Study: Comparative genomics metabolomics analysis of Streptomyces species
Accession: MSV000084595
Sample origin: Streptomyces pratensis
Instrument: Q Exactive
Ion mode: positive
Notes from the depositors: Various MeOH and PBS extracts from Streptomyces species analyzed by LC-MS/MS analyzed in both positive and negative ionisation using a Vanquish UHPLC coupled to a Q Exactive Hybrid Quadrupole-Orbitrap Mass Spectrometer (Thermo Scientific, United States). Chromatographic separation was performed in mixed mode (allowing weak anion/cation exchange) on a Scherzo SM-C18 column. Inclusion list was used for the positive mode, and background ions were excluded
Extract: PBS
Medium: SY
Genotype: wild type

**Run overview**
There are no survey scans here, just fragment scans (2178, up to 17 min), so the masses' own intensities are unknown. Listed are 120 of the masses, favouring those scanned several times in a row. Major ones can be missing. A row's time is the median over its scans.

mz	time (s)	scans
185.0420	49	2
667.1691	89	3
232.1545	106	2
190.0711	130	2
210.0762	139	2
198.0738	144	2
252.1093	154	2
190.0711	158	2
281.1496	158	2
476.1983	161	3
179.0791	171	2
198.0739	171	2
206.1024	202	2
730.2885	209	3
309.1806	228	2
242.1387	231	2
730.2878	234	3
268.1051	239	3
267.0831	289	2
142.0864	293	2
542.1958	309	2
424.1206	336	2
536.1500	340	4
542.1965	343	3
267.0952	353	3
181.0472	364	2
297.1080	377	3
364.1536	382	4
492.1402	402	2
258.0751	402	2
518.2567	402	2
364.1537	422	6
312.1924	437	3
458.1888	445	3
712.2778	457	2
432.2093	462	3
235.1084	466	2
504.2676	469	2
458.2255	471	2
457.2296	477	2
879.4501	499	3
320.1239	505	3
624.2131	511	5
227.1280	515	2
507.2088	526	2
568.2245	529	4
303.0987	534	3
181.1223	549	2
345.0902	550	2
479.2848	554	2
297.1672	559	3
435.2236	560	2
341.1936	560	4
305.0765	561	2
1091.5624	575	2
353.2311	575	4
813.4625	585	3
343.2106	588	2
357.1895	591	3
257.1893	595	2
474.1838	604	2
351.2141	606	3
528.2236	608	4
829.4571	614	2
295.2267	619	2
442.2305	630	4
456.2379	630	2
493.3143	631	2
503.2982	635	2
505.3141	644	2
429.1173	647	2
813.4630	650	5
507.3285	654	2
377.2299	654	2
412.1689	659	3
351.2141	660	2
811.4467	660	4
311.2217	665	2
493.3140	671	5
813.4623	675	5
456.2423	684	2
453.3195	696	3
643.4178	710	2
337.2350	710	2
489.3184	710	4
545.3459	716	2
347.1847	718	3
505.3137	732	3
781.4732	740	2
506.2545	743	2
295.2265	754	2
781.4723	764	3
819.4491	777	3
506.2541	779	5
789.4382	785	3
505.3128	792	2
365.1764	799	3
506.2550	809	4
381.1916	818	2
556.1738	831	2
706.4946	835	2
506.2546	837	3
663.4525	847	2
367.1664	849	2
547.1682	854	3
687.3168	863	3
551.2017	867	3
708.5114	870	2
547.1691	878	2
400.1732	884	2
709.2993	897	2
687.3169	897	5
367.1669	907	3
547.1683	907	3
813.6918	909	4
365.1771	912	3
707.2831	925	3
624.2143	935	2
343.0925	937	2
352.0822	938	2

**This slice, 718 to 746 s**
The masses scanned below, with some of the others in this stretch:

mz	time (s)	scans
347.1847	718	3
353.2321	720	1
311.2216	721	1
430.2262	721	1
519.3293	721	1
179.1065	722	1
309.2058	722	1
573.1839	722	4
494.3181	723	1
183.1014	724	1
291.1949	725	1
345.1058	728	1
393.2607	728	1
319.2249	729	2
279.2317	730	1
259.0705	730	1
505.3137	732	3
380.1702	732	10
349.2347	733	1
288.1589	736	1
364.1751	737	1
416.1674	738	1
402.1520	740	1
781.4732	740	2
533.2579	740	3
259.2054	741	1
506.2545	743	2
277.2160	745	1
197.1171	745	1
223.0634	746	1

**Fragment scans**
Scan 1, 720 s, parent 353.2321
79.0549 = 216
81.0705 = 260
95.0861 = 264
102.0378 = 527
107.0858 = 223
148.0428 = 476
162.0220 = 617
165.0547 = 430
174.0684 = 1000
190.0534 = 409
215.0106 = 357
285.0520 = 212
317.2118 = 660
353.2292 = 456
Neutral losses: 2 H2O to 317.2118. By mass alone: 107.0858 C8H11+, 95.0861 C7H11+, 81.0705 C6H9+, 79.0549 C6H7+. No confident formula. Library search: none.

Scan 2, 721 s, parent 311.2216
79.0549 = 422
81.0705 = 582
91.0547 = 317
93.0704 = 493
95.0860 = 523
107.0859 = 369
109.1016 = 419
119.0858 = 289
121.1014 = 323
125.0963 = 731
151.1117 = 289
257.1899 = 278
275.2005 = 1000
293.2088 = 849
Ion formula C18H31O4+; adduct and structure open. (p = 1.00).
Peaks:
  79.0549 = C6H7+
  81.0705 = C6H9+
  91.0547 = C7H7+
  93.0704 = C7H9+
  95.0860 = C7H11+
  107.0859 = C8H11+
  109.1016 = C8H13+
  119.0858 = C9H11+
  121.1014 = C9H13+
  125.0963 = C8H13O+
  151.1117 = C10H15O+
  257.1899 = C18H25O+ (loss of 3 H2O)
  275.2005 = C18H27O2+ (loss of 2 H2O)

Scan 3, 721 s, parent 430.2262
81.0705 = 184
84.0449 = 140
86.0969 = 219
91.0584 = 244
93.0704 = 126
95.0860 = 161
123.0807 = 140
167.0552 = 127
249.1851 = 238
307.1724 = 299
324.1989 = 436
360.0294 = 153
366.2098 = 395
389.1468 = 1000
Neutral losses: CH2O2 + H2O to 366.2098. By mass alone: 123.0807 C8H11O+, 95.0860 C7H11+, 93.0704 C7H9+, 86.0969 C5H12N+, 84.0449 C4H6NO+, 81.0705 C6H9+. Often a marker: 86.0969 (leucine or isoleucine immonium); isomers are possible. No confident formula. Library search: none.

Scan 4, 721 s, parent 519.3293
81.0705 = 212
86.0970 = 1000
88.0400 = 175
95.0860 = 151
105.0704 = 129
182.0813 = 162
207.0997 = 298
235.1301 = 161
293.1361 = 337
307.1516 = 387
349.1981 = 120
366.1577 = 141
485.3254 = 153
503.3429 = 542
By mass alone: 105.0704 C8H9+, 95.0860 C7H11+, 88.0400 C3H6NO2+, 86.0970 C5H12N+, 81.0705 C6H9+. Often a marker: 86.0970 (leucine or isoleucine immonium); isomers are possible. No confident formula. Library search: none.

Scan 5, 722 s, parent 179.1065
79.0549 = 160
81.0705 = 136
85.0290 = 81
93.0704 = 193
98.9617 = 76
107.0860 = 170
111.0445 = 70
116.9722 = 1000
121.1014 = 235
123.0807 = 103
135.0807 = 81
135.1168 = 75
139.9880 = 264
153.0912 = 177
Ion formula C11H15O2+; adduct and structure open. Some main peaks are unassigned, so the spectrum may be mixed.

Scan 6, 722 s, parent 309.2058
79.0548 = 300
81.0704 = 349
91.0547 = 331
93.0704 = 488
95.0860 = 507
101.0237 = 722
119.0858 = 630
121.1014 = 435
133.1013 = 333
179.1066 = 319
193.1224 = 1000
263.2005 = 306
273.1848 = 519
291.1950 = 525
Ion formula C18H29O4+; adduct and structure open. (p = 0.99).
Peaks:
  79.0548 = C6H7+
  81.0704 = C6H9+
  91.0547 = C7H7+
  93.0704 = C7H9+
  95.0860 = C7H11+
  101.0237 = C4H5O3+
  119.0858 = C9H11+
  121.1014 = C9H13+
  133.1013 = C10H13+
  179.1066 = C11H15O2+
  193.1224 = C12H17O2+
  263.2005 = C17H27O2+ (loss of CH2O2)
  273.1848 = C18H25O2+ (loss of 2 H2O)
  291.1950 = C18H27O3+ (loss of H2O)

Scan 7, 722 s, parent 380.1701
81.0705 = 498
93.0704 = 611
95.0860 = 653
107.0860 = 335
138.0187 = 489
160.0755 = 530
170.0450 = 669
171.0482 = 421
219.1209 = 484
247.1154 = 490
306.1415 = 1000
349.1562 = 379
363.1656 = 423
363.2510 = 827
Tentative composition C19H26NO7+. (p = 0.63).
Peaks:
  81.0705 = C6H9+
  93.0704 = C7H9+
  95.0860 = C7H11+
  107.0860 = C8H11+
  160.0755 = C10H10NO+
  170.0450 = C7H8NO4+

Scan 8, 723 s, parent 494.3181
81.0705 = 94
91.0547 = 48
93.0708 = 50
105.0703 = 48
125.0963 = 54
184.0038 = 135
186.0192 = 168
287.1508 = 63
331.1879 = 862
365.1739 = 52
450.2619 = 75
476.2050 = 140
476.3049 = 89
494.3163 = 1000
By mass alone: 125.0963 C8H13O+, 105.0703 C8H9+, 91.0547 C7H7+, 81.0705 C6H9+. No confident formula. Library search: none.

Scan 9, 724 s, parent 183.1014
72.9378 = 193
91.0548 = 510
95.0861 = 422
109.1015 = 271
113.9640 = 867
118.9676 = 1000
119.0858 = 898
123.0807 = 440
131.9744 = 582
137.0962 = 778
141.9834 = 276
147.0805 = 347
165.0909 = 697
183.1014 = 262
Ion formula C10H15O3+; adduct and structure open. (p = 0.90).
Peaks:
  91.0548 = C7H7+ (loss of C3H8O3)
  95.0861 = C7H11+ (loss of C3H4O3)
  109.1015 = C8H13+ (loss of C2H2O3)
  119.0858 = C9H11+ (loss of CH2O2 + H2O)
  123.0807 = C8H11O+ (loss of C2H4O2)
  137.0962 = C9H13O+ (loss of CH2O2)
  147.0805 = C10H11O+ (loss of 2 H2O)
  165.0909 = C10H13O2+ (loss of H2O)
  183.1014 = C10H15O3+ (precursor)

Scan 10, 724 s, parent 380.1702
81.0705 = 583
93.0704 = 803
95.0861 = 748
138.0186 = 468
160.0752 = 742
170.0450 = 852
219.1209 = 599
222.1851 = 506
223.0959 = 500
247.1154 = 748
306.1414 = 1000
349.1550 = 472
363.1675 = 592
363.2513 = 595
Tentative composition C19H26NO7+. (p = 0.63).
Peaks:
  81.0705 = C6H9+
  93.0704 = C7H9+
  95.0861 = C7H11+
  160.0752 = C10H10NO+
  170.0450 = C7H8NO4+
  363.1675 = C19H25NO6+•

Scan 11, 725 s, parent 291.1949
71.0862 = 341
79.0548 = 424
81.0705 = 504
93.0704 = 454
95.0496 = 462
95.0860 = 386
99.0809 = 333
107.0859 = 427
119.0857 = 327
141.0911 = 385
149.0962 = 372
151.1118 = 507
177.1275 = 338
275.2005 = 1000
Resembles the [M+H-2H2O]+ spectrum of FA 18:2;O3 (m/z 293.2111); the precursor differs by -H2. Ion formula C18H27O3+. The scaffold is a hypothesis.
Peaks:
  79.0548 = C6H7+
  81.0705 = C6H9+
  93.0704 = C7H9+
  95.0496 = C6H7O+
  95.0860 = C7H11+
  107.0859 = C8H11+
  119.0857 = C9H11+
  149.0962 = C10H13O+
  151.1118 = C10H15O+

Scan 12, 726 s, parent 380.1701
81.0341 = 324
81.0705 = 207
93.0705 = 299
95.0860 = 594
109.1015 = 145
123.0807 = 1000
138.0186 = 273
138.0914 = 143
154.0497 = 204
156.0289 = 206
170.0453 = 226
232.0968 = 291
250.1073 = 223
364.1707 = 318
C19H26NO7+; most likely C19H25NO7 as [M+H]+. No structure assigned. (p = 0.77).
Peaks:
  81.0341 = C5H5O+
  81.0705 = C6H9+
  93.0705 = C7H9+
  95.0860 = C7H11+
  109.1015 = C8H13+
  123.0807 = C8H11O+
  138.0186 = C6H4NO3+
  138.0914 = C8H12NO+
  154.0497 = C7H8NO3+
  156.0289 = C6H6NO4+
  170.0453 = C7H8NO4+
  232.0968 = C13H14NO3+
  250.1073 = C13H16NO4+

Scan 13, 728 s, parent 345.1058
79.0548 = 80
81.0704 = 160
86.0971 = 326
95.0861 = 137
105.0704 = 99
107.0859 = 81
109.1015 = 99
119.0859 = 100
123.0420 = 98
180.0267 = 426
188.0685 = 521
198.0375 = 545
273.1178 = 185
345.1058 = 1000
C15H18N2NaO6+; most likely C15H18N2O6 as [M+Na]+. No structure assigned. (p = 0.95). Likely class: Carboxylic acids and derivatives.
Peaks:
  79.0548 = C6H7+
  81.0704 = C6H9+
  86.0971 = C5H12N+
  95.0861 = C7H11+
  105.0704 = C8H9+
  107.0859 = C8H11+
  109.1015 = C8H13+
  119.0859 = C9H11+
  123.0420 = C5H8NaO2+
  180.0267 = C6H7NNaO4+
  188.0685 = C9H11NNaO2+
  198.0375 = C6H9NNaO5+
  345.1058 = C15H18N2NaO6+ (precursor)
Ranked candidates for C15H18N2O6 [M+Na]+:
  11% CC(=O)NC(CC(=O)O)C(=O)NC(Cc1ccccc1)C(=O)O (in silico)
  3% CC(=O)NC(CC(=O)NC(Cc1ccccc1)C(=O)O)C(=O)O (in silico)
  86% something else

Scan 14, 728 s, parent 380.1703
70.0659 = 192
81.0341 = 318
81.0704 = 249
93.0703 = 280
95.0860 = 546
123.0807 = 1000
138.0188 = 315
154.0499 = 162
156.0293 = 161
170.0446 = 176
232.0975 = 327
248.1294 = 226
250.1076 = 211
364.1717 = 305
C19H26NO7+; most likely C19H25NO7 as [M+H]+. No structure assigned. (p = 0.77).
Peaks:
  70.0659 = C4H8N+
  81.0341 = C5H5O+
  81.0704 = C6H9+
  93.0703 = C7H9+
  95.0860 = C7H11+
  123.0807 = C8H11O+
  138.0188 = C6H4NO3+
  154.0499 = C7H8NO3+
  156.0293 = C6H6NO4+
  170.0446 = C7H8NO4+
  232.0975 = C13H14NO3+
  248.1294 = C14H18NO3+
  250.1076 = C13H16NO4+

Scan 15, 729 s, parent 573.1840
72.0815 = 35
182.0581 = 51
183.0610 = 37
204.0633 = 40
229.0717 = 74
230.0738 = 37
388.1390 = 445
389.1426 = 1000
Tentative formulas, best first: C29H30N2NaO9+, score 0.09. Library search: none.

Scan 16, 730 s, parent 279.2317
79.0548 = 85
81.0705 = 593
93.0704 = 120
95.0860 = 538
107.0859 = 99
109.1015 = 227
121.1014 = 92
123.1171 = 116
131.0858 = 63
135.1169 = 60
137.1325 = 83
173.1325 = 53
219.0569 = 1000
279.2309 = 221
Ion formula C18H31O2+; adduct and structure open. (p = 1.00).
Peaks:
  79.0548 = C6H7+
  81.0705 = C6H9+
  93.0704 = C7H9+
  95.0860 = C7H11+
  107.0859 = C8H11+
  109.1015 = C8H13+
  121.1014 = C9H13+
  123.1171 = C9H15+
  131.0858 = C10H11+
  135.1169 = C10H15+
  137.1325 = C10H17+
  279.2309 = C18H31O2+ (precursor)

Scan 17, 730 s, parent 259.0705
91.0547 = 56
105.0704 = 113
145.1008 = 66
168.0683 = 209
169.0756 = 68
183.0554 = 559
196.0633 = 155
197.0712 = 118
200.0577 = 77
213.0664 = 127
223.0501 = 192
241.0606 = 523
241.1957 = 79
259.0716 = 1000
Tentative composition C9H17NaO5P+. Another ion of the same compound would help confirm this. (p = 0.64).
Peaks:
  91.0547 = C7H7+
  105.0704 = C8H9+
  213.0664 = C8H15NaO3P+ (loss of CH2O2)
  241.0606 = C9H15NaO4P+ (loss of H2O)
  259.0716 = C9H17NaO5P+ (precursor)

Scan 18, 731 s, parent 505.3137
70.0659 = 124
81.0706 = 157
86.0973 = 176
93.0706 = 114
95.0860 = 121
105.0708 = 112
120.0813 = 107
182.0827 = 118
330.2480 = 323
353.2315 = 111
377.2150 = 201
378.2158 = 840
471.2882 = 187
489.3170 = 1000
By mass alone: 120.0813 C8H10N+, 95.0860 C7H11+, 93.0706 C7H9+, 81.0706 C6H9+. No confident formula. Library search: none.

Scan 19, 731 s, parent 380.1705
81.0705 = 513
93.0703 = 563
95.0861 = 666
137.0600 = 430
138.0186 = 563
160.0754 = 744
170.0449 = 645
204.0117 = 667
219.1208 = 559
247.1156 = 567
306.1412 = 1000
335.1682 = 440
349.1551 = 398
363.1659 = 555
Tentative composition C19H26NO7+. (p = 0.63).
Peaks:
  81.0705 = C6H9+
  93.0703 = C7H9+
  95.0861 = C7H11+
  137.0600 = C8H9O2+
  160.0754 = C10H10NO+
  170.0449 = C7H8NO4+

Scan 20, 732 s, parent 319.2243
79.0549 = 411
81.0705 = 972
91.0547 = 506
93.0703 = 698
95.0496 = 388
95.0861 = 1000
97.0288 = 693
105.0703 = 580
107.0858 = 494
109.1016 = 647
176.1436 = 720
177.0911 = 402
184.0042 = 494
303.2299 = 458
By mass alone: 109.1016 C8H13+, 107.0858 C8H11+, 105.0703 C8H9+, 97.0288 C5H5O2+, 95.0861 C7H11+, 95.0496 C6H7O+, 93.0703 C7H9+, 91.0547 C7H7+, 81.0705 C6H9+, 79.0549 C6H7+. Often a marker: 91.0547 (benzyl or tropylium); isomers are possible. No confident formula. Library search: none.

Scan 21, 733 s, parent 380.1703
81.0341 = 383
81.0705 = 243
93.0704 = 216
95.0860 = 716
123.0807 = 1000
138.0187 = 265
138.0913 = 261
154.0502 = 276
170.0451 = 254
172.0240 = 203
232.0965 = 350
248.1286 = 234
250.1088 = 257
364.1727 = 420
C19H26NO7+; most likely C19H25NO7 as [M+H]+. No structure assigned. (p = 0.77).
Peaks:
  81.0341 = C5H5O+
  81.0705 = C6H9+
  93.0704 = C7H9+
  95.0860 = C7H11+
  123.0807 = C8H11O+
  138.0187 = C6H4NO3+
  138.0913 = C8H12NO+
  154.0502 = C7H8NO3+
  170.0451 = C7H8NO4+
  172.0240 = C6H6NO5+
  232.0965 = C13H14NO3+
  248.1286 = C14H18NO3+
  250.1088 = C13H16NO4+

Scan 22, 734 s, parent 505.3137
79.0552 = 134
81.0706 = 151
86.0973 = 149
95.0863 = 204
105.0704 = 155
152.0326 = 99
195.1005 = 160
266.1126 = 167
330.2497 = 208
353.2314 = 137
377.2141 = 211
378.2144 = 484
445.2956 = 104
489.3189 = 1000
By mass alone: 105.0704 C8H9+, 95.0863 C7H11+, 81.0706 C6H9+. No confident formula. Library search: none.

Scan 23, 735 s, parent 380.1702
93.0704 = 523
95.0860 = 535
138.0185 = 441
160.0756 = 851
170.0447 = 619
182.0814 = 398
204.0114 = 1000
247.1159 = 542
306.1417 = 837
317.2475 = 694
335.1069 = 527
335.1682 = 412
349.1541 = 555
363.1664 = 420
Tentative composition C19H26NO7+.

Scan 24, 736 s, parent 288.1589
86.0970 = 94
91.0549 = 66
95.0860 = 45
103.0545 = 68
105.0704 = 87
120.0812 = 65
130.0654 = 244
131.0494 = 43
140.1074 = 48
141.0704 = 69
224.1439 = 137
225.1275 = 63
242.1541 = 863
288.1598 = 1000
C17H22NO3+; most likely C17H21NO3 as [M+H]+. No structure assigned. (p = 0.77).
Peaks:
  86.0970 = C5H12N+
  91.0549 = C7H7+
  95.0860 = C7H11+
  103.0545 = C8H7+
  105.0704 = C8H9+
  120.0812 = C8H10N+
  130.0654 = C9H8N+
  131.0494 = C9H7O+
  140.1074 = C8H14NO+
  141.0704 = C11H9+
  224.1439 = C16H18N+ (loss of CH2O2 + H2O)
  225.1275 = C16H17O+ (loss of CH5NO2)
  242.1541 = C16H20NO+ (loss of CH2O2)
  288.1598 = C17H22NO3+ (precursor)

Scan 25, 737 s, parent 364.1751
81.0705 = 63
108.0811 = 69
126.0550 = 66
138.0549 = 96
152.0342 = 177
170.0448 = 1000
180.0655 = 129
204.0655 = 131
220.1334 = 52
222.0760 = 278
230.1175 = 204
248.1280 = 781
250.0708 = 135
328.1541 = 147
Ion formula C19H26NO6+; adduct and structure open. (p = 0.99).
Peaks:
  81.0705 = C6H9+
  108.0811 = C7H10N+
  126.0550 = C6H8NO2+
  138.0549 = C7H8NO2+
  152.0342 = C7H6NO3+
  170.0448 = C7H8NO4+
  180.0655 = C9H10NO3+
  204.0655 = C11H10NO3+
  220.1334 = C13H18NO2+
  222.0760 = C11H12NO4+
  230.1175 = C14H16NO2+
  248.1280 = C14H18NO3+
  250.0708 = C12H12NO5+
  328.1541 = C19H22NO4+ (loss of 2 H2O)

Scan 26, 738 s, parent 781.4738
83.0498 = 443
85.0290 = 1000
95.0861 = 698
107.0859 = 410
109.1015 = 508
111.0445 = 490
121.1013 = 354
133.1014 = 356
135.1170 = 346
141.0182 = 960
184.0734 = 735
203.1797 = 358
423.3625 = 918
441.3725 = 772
By mass alone: 135.1170 C10H15+, 133.1014 C10H13+, 121.1013 C9H13+, 111.0445 C6H7O2+, 109.1015 C8H13+, 107.0859 C8H11+, 95.0861 C7H11+, 85.0290 C4H5O2+, 83.0498 C5H7O+. No confident formula. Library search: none.

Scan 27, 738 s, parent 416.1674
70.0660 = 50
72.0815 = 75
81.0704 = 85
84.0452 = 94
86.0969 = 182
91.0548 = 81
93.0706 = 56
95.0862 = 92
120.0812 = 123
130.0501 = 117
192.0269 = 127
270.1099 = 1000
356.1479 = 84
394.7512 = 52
Neutral losses: C6H10O4 to 270.1099. By mass alone: 130.0501 C5H8NO3+, 120.0812 C8H10N+, 95.0862 C7H11+, 93.0706 C7H9+, 91.0548 C7H7+, 86.0969 C5H12N+, 81.0704 C6H9+. Often a marker: 86.0969 (leucine or isoleucine immonium); isomers are possible. Tentative formulas, best first: C18H30N3O4S2+, score 0.12. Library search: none.

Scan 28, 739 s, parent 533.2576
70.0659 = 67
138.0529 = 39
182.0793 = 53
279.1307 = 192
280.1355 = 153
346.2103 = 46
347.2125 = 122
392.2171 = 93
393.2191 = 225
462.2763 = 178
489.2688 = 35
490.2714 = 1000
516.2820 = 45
Tentative composition C24H38N4NaO8+. Another ion of the same compound would help confirm this. Some main peaks are unassigned, so the spectrum may be mixed.

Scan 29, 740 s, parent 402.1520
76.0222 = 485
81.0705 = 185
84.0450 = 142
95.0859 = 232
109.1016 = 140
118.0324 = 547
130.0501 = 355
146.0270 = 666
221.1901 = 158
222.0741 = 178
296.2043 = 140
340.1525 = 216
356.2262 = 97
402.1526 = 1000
Tentative composition C19H25NNaO7+. Another ion of the same compound would help confirm this.

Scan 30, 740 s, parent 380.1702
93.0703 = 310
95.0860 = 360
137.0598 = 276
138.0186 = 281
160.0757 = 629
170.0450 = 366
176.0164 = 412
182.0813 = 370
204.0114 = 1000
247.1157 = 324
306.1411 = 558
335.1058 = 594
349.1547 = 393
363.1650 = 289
Tentative composition C19H26NO7+.

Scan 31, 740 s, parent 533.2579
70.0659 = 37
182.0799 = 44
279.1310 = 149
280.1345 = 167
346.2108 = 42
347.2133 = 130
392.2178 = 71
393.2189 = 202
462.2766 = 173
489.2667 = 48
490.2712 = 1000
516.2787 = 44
Tentative composition C24H38N4NaO8+. Another ion of the same compound would help confirm this. Some main peaks are unassigned, so the spectrum may be mixed.

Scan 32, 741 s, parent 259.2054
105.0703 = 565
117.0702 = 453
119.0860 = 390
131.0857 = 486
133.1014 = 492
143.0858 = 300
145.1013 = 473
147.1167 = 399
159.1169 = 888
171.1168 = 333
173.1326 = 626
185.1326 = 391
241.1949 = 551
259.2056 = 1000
Ion formula C18H27O+; adduct and structure open. (p = 1.00).
Peaks:
  105.0703 = C8H9+
  117.0702 = C9H9+
  119.0860 = C9H11+
  131.0857 = C10H11+
  133.1014 = C10H13+
  143.0858 = C11H11+
  145.1013 = C11H13+
  147.1167 = C11H15+
  159.1169 = C12H15+
  171.1168 = C13H15+ (loss of C5H12O)
  173.1326 = C13H17+ (loss of C5H10O)
  185.1326 = C14H17+ (loss of C4H10O)
  241.1949 = C18H25+ (loss of H2O)
  259.2056 = C18H27O+ (precursor)

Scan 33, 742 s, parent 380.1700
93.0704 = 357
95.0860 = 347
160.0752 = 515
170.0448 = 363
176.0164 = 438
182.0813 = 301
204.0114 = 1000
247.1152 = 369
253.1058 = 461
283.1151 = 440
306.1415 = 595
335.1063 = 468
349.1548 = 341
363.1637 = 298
Tentative composition C19H26NO7+.

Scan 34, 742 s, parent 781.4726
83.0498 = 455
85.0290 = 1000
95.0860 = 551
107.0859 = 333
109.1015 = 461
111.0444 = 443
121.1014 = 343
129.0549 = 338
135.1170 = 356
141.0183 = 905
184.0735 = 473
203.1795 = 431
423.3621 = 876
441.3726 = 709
By mass alone: 135.1170 C10H15+, 129.0549 C6H9O3+, 121.1014 C9H13+, 111.0444 C6H7O2+, 109.1015 C8H13+, 107.0859 C8H11+, 95.0860 C7H11+, 85.0290 C4H5O2+, 83.0498 C5H7O+. No confident formula. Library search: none. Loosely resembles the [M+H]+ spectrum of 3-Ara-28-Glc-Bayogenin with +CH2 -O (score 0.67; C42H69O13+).

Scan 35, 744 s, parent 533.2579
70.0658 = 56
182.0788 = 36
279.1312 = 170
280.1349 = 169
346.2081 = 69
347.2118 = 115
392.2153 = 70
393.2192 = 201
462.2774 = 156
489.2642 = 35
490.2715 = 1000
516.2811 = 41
Ion formula C24H38N4NaO8+; adduct and structure open. Another ion of the same compound would help confirm this. Some main peaks are unassigned, so the spectrum may be mixed.

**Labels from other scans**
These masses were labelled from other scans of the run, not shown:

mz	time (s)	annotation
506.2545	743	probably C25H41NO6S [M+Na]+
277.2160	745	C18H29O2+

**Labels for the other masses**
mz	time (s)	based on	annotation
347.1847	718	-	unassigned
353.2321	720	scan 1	unassigned
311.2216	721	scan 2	C18H31O4+
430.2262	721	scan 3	unassigned
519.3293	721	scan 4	unassigned
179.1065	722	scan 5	probably C11H15O2+ (the spectrum may be mixed)
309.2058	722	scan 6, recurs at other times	C18H29O4+ (perhaps background, or a peak's tail)
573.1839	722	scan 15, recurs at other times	unassigned (perhaps background, or a peak's tail)
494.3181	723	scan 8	unassigned
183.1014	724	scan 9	C10H15O3+
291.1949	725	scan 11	C18H27O3+
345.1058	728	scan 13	probably C15H18N2O6 [M+Na]+
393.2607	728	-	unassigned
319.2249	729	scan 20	unassigned
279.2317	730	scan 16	C18H31O2+
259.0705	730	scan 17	tentatively C9H17NaO5P+
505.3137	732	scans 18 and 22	unassigned
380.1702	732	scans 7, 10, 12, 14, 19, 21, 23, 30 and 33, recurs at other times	probably C19H25NO7 [M+H]+ (perhaps background, or a peak's tail)
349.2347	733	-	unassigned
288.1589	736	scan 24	probably C17H21NO3 [M+H]+
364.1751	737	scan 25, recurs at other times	C19H26NO6+ (perhaps background, or a peak's tail)
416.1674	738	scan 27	unassigned
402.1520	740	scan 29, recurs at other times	tentatively C19H25NNaO7+ (perhaps background, or a peak's tail)
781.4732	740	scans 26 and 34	unassigned
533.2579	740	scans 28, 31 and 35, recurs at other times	tentatively C24H38N4NaO8+ (the spectrum may be mixed) (perhaps background, or a peak's tail)
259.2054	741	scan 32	C18H27O+
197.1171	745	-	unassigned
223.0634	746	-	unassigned